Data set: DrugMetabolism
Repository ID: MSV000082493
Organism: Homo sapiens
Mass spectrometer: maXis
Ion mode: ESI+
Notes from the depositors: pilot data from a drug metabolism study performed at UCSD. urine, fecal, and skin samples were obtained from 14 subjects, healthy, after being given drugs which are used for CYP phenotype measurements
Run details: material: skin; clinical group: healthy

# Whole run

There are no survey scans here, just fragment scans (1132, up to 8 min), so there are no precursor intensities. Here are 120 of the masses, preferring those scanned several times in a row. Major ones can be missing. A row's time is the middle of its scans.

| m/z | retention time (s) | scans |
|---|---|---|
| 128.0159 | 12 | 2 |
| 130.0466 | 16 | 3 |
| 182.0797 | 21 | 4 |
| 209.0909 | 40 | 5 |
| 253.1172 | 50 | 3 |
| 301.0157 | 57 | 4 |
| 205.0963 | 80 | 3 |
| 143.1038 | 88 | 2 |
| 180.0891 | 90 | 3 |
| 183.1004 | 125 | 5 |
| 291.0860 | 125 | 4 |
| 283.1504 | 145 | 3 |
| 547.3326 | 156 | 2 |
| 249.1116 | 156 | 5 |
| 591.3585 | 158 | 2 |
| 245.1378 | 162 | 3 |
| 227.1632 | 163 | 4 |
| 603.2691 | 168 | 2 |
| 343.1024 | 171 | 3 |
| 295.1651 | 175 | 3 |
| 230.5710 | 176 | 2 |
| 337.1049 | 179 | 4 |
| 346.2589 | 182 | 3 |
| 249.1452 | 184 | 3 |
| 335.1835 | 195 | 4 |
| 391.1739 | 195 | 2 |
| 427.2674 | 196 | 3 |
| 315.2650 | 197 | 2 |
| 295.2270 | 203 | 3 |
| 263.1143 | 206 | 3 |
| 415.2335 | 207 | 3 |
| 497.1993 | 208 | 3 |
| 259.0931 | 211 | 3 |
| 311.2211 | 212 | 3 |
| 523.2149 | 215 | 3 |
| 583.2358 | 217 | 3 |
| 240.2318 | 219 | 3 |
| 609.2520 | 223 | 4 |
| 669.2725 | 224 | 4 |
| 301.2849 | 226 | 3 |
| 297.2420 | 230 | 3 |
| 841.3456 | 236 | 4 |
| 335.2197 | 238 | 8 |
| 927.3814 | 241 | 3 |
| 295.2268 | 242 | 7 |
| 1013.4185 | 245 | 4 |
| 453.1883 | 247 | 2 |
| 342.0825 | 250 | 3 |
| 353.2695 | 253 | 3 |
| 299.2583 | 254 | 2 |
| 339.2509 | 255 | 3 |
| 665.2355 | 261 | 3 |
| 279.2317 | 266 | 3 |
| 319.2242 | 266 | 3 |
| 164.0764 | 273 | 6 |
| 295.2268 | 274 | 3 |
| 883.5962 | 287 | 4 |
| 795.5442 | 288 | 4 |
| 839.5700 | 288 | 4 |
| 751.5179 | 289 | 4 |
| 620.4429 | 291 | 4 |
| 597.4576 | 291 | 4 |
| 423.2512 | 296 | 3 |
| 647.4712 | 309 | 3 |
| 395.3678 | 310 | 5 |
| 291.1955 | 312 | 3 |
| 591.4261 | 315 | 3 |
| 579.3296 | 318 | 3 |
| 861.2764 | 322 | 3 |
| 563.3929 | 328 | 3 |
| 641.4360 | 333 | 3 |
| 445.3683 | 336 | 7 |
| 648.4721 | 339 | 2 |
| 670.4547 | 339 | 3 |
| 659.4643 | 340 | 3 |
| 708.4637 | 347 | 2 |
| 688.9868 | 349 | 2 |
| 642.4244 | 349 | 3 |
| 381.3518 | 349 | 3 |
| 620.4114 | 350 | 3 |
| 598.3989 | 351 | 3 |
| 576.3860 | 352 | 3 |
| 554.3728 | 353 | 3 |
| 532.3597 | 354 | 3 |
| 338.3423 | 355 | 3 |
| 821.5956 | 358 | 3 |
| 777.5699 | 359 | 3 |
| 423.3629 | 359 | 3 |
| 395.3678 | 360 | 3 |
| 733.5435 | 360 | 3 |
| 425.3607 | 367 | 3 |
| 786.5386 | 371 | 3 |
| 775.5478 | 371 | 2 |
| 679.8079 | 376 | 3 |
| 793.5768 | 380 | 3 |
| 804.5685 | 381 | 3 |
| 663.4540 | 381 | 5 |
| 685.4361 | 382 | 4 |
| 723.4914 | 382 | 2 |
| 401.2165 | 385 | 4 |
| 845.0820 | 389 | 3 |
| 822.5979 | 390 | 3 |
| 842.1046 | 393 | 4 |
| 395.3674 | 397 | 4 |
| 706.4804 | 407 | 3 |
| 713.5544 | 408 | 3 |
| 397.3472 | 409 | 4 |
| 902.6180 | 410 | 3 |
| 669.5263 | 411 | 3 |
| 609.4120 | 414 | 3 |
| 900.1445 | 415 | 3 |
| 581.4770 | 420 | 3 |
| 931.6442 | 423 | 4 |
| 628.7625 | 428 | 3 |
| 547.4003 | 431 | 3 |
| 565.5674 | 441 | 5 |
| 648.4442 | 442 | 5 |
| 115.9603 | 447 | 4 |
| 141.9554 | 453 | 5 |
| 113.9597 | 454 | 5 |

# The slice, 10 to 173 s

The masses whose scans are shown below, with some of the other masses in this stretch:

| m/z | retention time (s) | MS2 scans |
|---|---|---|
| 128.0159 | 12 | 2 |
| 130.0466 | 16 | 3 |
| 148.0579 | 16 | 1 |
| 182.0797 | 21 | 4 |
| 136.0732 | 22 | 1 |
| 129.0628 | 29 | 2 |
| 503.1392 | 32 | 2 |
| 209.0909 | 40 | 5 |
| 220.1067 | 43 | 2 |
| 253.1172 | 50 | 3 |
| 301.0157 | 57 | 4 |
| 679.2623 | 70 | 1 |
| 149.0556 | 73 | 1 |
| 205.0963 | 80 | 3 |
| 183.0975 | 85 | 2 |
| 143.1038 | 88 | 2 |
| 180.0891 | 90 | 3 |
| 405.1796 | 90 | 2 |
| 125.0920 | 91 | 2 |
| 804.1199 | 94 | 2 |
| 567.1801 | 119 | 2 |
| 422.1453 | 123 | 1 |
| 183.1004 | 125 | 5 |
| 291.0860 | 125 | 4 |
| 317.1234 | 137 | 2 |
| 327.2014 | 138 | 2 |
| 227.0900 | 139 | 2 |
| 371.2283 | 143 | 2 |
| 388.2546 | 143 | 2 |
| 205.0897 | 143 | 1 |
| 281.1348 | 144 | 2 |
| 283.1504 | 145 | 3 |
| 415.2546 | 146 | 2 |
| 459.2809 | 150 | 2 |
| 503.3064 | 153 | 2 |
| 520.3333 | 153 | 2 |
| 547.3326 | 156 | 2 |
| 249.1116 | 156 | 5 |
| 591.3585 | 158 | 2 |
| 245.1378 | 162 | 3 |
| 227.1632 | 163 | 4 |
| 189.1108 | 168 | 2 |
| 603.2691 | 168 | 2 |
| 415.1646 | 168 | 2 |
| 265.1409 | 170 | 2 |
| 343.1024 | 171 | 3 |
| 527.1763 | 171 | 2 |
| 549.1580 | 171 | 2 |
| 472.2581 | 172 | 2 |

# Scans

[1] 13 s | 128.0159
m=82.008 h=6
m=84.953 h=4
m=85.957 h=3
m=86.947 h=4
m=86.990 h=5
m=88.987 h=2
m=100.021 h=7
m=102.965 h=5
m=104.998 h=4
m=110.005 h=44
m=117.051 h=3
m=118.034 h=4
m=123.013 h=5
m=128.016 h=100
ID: C5H6NOS+; most likely C5H5NOS as [M+H]+. No structure assigned.
Structure candidates for C5H5NOS [M+H]+, most likely first: Pyrithione, On1ccccc1=S: 0.13 | 3-hydroxy-1H-pyridine-2-thione, Oc1ccc[nH]c1=S: 0.09 | 3-hydroxy-1H-pyridine-4-thione, Oc1c[nH]ccc1=S: 0.08 | 3-sulfanyl-1H-pyridin-2-one, O=c1[nH]cccc1S: 0.05 | not listed: 0.65
Peak formulas, by exact mass: 86.990: C3H3OS+ | 100.021: C4H6NS+ | 110.005: C5H4NS+ | 128.016: precursor

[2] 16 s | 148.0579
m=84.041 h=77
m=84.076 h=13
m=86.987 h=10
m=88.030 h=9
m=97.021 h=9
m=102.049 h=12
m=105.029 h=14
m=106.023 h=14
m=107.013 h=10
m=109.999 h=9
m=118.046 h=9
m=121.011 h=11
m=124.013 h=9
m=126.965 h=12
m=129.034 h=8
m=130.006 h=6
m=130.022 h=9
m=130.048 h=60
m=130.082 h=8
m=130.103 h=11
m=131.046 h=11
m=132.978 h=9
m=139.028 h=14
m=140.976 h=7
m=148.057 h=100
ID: Ion formula probably C3H11NNaO4+. Another ion of the same compound would help confirm this.

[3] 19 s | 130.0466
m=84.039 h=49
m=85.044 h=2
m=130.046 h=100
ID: The ion is C3H9NNaO3+. A better scan would help confirm this.

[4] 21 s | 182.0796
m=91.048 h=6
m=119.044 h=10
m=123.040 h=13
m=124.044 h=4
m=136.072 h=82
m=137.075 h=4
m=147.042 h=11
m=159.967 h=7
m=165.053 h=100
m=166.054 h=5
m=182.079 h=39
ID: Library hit: Tyrosine; C9H11NO3; [M+H]+; c1cc(O)ccc1CC(N)C(=O)O. Compound class: Carboxylic acids and derivatives.
Peak formulas, by exact mass: 147.042: C9H7O2+ | 165.053: C9H9O3+ | 182.079: precursor

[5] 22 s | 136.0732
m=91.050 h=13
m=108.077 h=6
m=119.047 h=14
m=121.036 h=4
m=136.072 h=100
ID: C6H11NNaO+; most likely C6H11NO as [M+Na]+. No structure assigned. A better scan would help confirm this.
Structure candidates for C6H11NO [M+Na]+, most likely first: N-isopropylacrylamide, C=CC(=O)NC(C)C: 0.29 | not listed: 0.71
Peak formulas, by exact mass: 108.077: C5H11NNa+ | 119.047: C6H8NaO+ | 136.072: precursor

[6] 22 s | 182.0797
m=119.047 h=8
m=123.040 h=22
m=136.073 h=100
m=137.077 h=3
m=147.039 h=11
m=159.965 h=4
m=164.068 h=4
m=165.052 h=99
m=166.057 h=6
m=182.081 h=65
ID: Neutral formula C9H11NO3 ([M+H]+); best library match Tyrosine, SMILES NC(Cc1ccc(O)cc1)C(=O)O. Class: Carboxylic acids and derivatives.
Peak formulas, by exact mass: 165.052: C9H9O3+ | 182.081: precursor

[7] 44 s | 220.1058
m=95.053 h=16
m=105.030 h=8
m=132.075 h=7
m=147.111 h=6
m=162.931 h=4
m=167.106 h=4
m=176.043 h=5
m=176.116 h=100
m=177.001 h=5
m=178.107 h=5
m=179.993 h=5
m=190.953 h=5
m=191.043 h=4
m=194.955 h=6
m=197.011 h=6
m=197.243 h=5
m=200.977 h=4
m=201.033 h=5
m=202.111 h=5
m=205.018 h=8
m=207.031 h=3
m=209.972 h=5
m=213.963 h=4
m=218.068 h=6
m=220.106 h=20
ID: Precursor loses CO2 to 176.116.

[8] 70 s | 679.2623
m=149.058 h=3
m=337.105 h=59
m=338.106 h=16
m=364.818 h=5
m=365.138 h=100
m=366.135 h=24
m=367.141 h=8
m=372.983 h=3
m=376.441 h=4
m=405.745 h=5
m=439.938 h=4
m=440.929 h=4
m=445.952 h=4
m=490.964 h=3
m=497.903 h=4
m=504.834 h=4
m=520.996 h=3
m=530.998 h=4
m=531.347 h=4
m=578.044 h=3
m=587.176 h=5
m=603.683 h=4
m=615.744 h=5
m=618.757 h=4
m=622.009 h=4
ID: Candidate ion formulas, none certain: C33H43O15+ 0.19.

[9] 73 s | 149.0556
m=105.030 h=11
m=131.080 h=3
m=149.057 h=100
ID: Ion formula probably C7H10NaO2+. A better scan would help confirm this.
Peak formulas, by exact mass: 105.030: C5H6NaO+ | 149.057: precursor

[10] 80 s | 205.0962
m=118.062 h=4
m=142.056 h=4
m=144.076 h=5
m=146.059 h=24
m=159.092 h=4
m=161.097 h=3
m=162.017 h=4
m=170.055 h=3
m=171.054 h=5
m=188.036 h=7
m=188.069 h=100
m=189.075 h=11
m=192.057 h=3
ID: Likely Tryptophan, NC(Cc1c[nH]c2ccccc12)C(=O)O (C11H12N2O2, [M+H]+). A better scan would help confirm this.
Structure candidates for C11H12N2O2 [M+H]+, most likely first: Tryptophan, NC(Cc1c[nH]c2ccccc12)C(=O)O: 0.72 | not listed: 0.28
Peak formulas, by exact mass: 146.059: C9H8NO+ | 171.054: C10H7N2O+ | 188.069: C11H10NO2+

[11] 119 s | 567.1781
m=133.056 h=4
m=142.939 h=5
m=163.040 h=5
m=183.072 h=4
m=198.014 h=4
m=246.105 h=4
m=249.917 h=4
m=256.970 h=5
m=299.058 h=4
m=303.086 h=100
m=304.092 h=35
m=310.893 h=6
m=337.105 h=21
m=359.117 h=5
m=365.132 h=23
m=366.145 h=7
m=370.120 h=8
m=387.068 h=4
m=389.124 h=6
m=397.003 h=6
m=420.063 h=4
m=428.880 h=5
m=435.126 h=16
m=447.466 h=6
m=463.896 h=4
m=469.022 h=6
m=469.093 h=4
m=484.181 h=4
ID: Candidate ion formulas, none certain: C18H36N2O16P+ 0.13.

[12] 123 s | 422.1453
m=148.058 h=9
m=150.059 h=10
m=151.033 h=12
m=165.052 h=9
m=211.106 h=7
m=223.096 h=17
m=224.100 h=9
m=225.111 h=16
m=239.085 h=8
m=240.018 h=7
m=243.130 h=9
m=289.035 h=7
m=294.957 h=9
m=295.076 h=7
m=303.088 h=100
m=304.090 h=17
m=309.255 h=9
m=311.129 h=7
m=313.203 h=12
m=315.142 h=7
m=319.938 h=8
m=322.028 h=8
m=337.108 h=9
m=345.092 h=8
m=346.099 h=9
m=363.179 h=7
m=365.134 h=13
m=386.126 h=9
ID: Ion formula probably C20H24NO9+. A better scan would help confirm this.
Peak formulas, by exact mass: 148.058: C5H10NO4+ | 165.052: C9H9O3+ | 223.096: C12H15O4+ | 225.111: C12H17O4+ | 239.085: C19H11+ | 289.035: C14H9O7+ | 311.129: C19H19O4+ | 345.092: C18H17O7+

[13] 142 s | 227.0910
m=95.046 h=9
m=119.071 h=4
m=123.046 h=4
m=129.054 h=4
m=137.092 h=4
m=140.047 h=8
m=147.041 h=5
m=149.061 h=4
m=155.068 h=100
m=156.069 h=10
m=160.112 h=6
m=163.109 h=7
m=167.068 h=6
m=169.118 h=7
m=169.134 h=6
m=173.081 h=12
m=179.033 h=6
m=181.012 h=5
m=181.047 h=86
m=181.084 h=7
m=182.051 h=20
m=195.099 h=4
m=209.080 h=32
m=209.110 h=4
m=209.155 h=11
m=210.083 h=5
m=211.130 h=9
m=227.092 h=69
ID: C11H15O5+; most likely C11H14O5 as [M+H]+. No structure assigned. Class: Organooxygen compounds.
Structure candidates for C11H14O5 [M+H]+, most likely first: COc1cc(C(=O)CCO)cc(OC)c1O: 0.33 | 3-hydroxy-1-(2-hydroxy-4,5-dimethoxyphenyl)propan-1-one, COc1cc(O)c(C(=O)CCO)cc1OC: 0.15 | 3-hydroxy-1-(3-hydroxy-4,5-dimethoxyphenyl)propan-1-one, COc1cc(C(=O)CCO)cc(O)c1OC: 0.06 | 3-hydroxy-1-(2-hydroxy-4,6-dimethoxyphenyl)propan-1-one, COc1cc(O)c(C(=O)CCO)c(OC)c1: 0.03 | not listed: 0.43
Peak formulas, by exact mass: 119.071: C5H11O3+ | 129.054: C6H9O3+ | 155.068: C8H11O3+ | 167.068: C9H11O3+ | 173.081: C8H13O4+ | 179.033: C9H7O4+ | 181.047: C9H9O4+ | 181.084: C10H13O3+ | 209.080: C11H13O4+ | 227.092: precursor

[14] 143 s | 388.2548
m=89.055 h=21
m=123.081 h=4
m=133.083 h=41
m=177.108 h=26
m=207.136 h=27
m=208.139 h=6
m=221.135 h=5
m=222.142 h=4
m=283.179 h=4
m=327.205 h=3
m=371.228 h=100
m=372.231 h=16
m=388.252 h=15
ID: The ion is C16H38NO9+. Another ion of the same compound would help confirm this.
Peak formulas, by exact mass: 123.081: C8H11O+ | 207.136: C13H19O2+ | 371.228: C16H35O9+ | 388.252: precursor

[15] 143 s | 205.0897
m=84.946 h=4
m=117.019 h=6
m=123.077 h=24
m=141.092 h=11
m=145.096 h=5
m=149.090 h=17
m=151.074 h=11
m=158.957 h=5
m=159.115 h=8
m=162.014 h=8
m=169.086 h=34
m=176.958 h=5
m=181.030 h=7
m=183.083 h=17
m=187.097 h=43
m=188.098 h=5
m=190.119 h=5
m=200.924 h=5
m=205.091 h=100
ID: Small ions: 149.090 C5H13N2O3+, 141.092 C8H13O2+.

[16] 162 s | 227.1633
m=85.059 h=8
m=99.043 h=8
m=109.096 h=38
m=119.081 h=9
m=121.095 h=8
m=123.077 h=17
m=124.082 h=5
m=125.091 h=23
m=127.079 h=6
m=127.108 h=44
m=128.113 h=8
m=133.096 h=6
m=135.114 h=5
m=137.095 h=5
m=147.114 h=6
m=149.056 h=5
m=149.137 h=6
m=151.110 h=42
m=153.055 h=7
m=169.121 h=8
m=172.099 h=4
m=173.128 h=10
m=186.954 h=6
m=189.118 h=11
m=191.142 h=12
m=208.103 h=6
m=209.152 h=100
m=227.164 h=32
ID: C13H23O3+; most likely C13H22O3 as [M+H]+. No structure assigned.
Peak formulas, by exact mass: 99.043: C5H7O2+ | 137.095: C9H13O+ | 151.110: C10H15O+ | 169.121: C10H17O2+ | 191.142: C13H19O+ | 209.152: C13H21O2+ | 227.164: precursor

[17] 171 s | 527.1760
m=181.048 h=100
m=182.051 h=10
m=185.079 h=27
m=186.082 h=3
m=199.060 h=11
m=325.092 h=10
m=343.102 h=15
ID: [M+H]+ of C24H30O13; a weak lead is COc1cc(C(=O)OCC2OC(Oc3cc(OC)c(OC)c(OC)c3)C(O)C(O)C2O)cc(OC)c1O or something close to it. Class: Tannins.
Structure candidates for C24H30O13 [M+H]+, most likely first: COc1cc(C(=O)OCC2OC(Oc3cc(OC)c(OC)c(OC)c3)C(O)C(O)C2O)cc(OC)c1O: 0.12 | COc1cc(OC)c(OC2OC(COC(=O)c3cc(OC)c(O)c(OC)c3)C(O)C(O)C2O)c(OC)c1 (in silico): 0.04 | not listed: 0.84
Peak formulas, by exact mass: 181.048: C9H9O4+ | 185.079: C9H13O4+ | 199.060: C9H11O5+ | 325.092: C15H17O8+ | 343.102: C15H19O9+

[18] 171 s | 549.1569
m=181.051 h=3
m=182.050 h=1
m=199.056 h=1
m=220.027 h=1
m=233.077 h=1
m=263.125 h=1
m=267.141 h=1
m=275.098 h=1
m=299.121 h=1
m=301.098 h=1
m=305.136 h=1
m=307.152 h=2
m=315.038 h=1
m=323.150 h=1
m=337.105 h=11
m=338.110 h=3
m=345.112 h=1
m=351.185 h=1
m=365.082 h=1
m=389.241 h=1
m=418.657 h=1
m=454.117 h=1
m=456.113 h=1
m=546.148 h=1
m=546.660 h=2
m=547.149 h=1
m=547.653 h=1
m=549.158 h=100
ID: Appears at about the same time as scan 17, and the two masses fit one molecule, C24H30O13, as [M+H]+ there and [M+Na]+ here. So this ion is probably C24H30NaO13+.
Peak formulas, by exact mass: 199.056: C7H12NaO5+ | 233.077: C11H14NaO4+ | 267.141: C11H23O7+ | 275.098: C8H19O10+ | 323.150: C17H23O6+ | 337.105: C18H18NaO5+ | 549.158: precursor

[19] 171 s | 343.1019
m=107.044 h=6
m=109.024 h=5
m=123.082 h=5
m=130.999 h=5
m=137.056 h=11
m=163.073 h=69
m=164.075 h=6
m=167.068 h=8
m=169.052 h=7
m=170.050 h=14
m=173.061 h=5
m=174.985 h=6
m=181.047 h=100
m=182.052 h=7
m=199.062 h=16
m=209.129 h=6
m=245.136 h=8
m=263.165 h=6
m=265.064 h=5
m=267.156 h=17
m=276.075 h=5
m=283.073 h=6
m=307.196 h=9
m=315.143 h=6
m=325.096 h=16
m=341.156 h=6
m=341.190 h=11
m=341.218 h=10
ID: Ion formula probably C15H19O9+. A better scan would help confirm this. Some main peaks are unassigned, so the spectrum may be mixed.

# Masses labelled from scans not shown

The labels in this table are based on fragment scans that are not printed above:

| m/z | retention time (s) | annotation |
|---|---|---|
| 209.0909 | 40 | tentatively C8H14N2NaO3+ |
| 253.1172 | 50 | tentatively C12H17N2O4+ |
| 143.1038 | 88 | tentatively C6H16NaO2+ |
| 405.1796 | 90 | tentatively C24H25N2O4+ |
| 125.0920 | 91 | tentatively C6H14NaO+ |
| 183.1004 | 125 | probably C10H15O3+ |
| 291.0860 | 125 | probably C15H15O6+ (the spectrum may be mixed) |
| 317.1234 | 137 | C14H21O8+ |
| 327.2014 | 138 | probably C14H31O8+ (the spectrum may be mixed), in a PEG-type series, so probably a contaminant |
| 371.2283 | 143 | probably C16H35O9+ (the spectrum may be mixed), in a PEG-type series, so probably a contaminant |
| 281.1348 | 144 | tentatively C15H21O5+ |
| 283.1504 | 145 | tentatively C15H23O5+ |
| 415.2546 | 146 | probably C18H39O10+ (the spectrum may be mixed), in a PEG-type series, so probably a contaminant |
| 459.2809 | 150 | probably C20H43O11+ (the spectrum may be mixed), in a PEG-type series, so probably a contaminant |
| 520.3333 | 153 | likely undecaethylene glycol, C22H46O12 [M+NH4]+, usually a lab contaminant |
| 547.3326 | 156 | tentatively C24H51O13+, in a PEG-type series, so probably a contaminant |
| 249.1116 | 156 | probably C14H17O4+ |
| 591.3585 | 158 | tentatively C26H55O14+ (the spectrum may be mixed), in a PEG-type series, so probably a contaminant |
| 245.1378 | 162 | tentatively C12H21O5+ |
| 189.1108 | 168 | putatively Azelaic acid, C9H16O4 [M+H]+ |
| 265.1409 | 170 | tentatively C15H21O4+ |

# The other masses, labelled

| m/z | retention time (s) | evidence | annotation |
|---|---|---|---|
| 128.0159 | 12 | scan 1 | probably C5H5NOS [M+H]+ |
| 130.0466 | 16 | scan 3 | probably C3H9NNaO3+ |
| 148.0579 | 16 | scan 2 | tentatively C3H11NNaO4+ |
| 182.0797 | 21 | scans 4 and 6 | putatively Tyrosine, C9H11NO3 [M+H]+ |
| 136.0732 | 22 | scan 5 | probably C6H11NO [M+Na]+ |
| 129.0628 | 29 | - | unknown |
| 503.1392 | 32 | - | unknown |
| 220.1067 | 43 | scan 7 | unknown |
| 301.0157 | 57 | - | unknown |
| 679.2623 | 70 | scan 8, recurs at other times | unknown (perhaps background, or a peak's tail) |
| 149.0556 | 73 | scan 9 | tentatively C7H10NaO2+ |
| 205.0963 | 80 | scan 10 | likely Tryptophan, C11H12N2O2 [M+H]+ |
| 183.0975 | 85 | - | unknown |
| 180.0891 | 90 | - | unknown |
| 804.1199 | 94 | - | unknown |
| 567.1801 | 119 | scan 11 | unknown |
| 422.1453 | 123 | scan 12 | tentatively C20H24NO9+ |
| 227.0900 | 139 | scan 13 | probably C11H14O5 [M+H]+ |
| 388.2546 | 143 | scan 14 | probably C16H38NO9+ |
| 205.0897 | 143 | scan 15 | unknown |
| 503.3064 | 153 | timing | probably [M+H]+ of the molecule that gives 520.3333 (likely undecaethylene glycol), usually a lab contaminant |
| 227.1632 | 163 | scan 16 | probably C13H22O3 [M+H]+ |
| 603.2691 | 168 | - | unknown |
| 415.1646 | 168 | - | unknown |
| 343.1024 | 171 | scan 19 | tentatively C15H19O9+ (the spectrum may be mixed) |
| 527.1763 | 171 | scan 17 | tentatively COc1cc(C(=O)OCC2OC(Oc3cc(OC)c(OC)c(OC)c3)C(O)C(O)C2O)cc(OC)c1O or an isomer, C24H30O13 [M+H]+ |
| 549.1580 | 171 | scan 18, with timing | probably [M+Na]+ of the molecule that gives 527.1763 (C24H30O13) |
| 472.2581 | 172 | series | likely a PEG-type polymer or detergent, in a series 44.026 Da apart in neutral mass |

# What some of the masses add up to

- At 153 s, 2 masses probably come from one molecule, likely undecaethylene glycol (C22H46O12), usually a lab contaminant: 520.3333 [M+NH4]+ and 503.3064 [M+H]+.
- At 171 s, 2 masses probably come from one molecule, tentatively COc1cc(C(=O)OCC2OC(Oc3cc(OC)c(OC)c(OC)c3)C(O)C(O)C2O)cc(OC)c1O or an isomer (C24H30O13): 527.1763 [M+H]+ and 549.1580 [M+Na]+.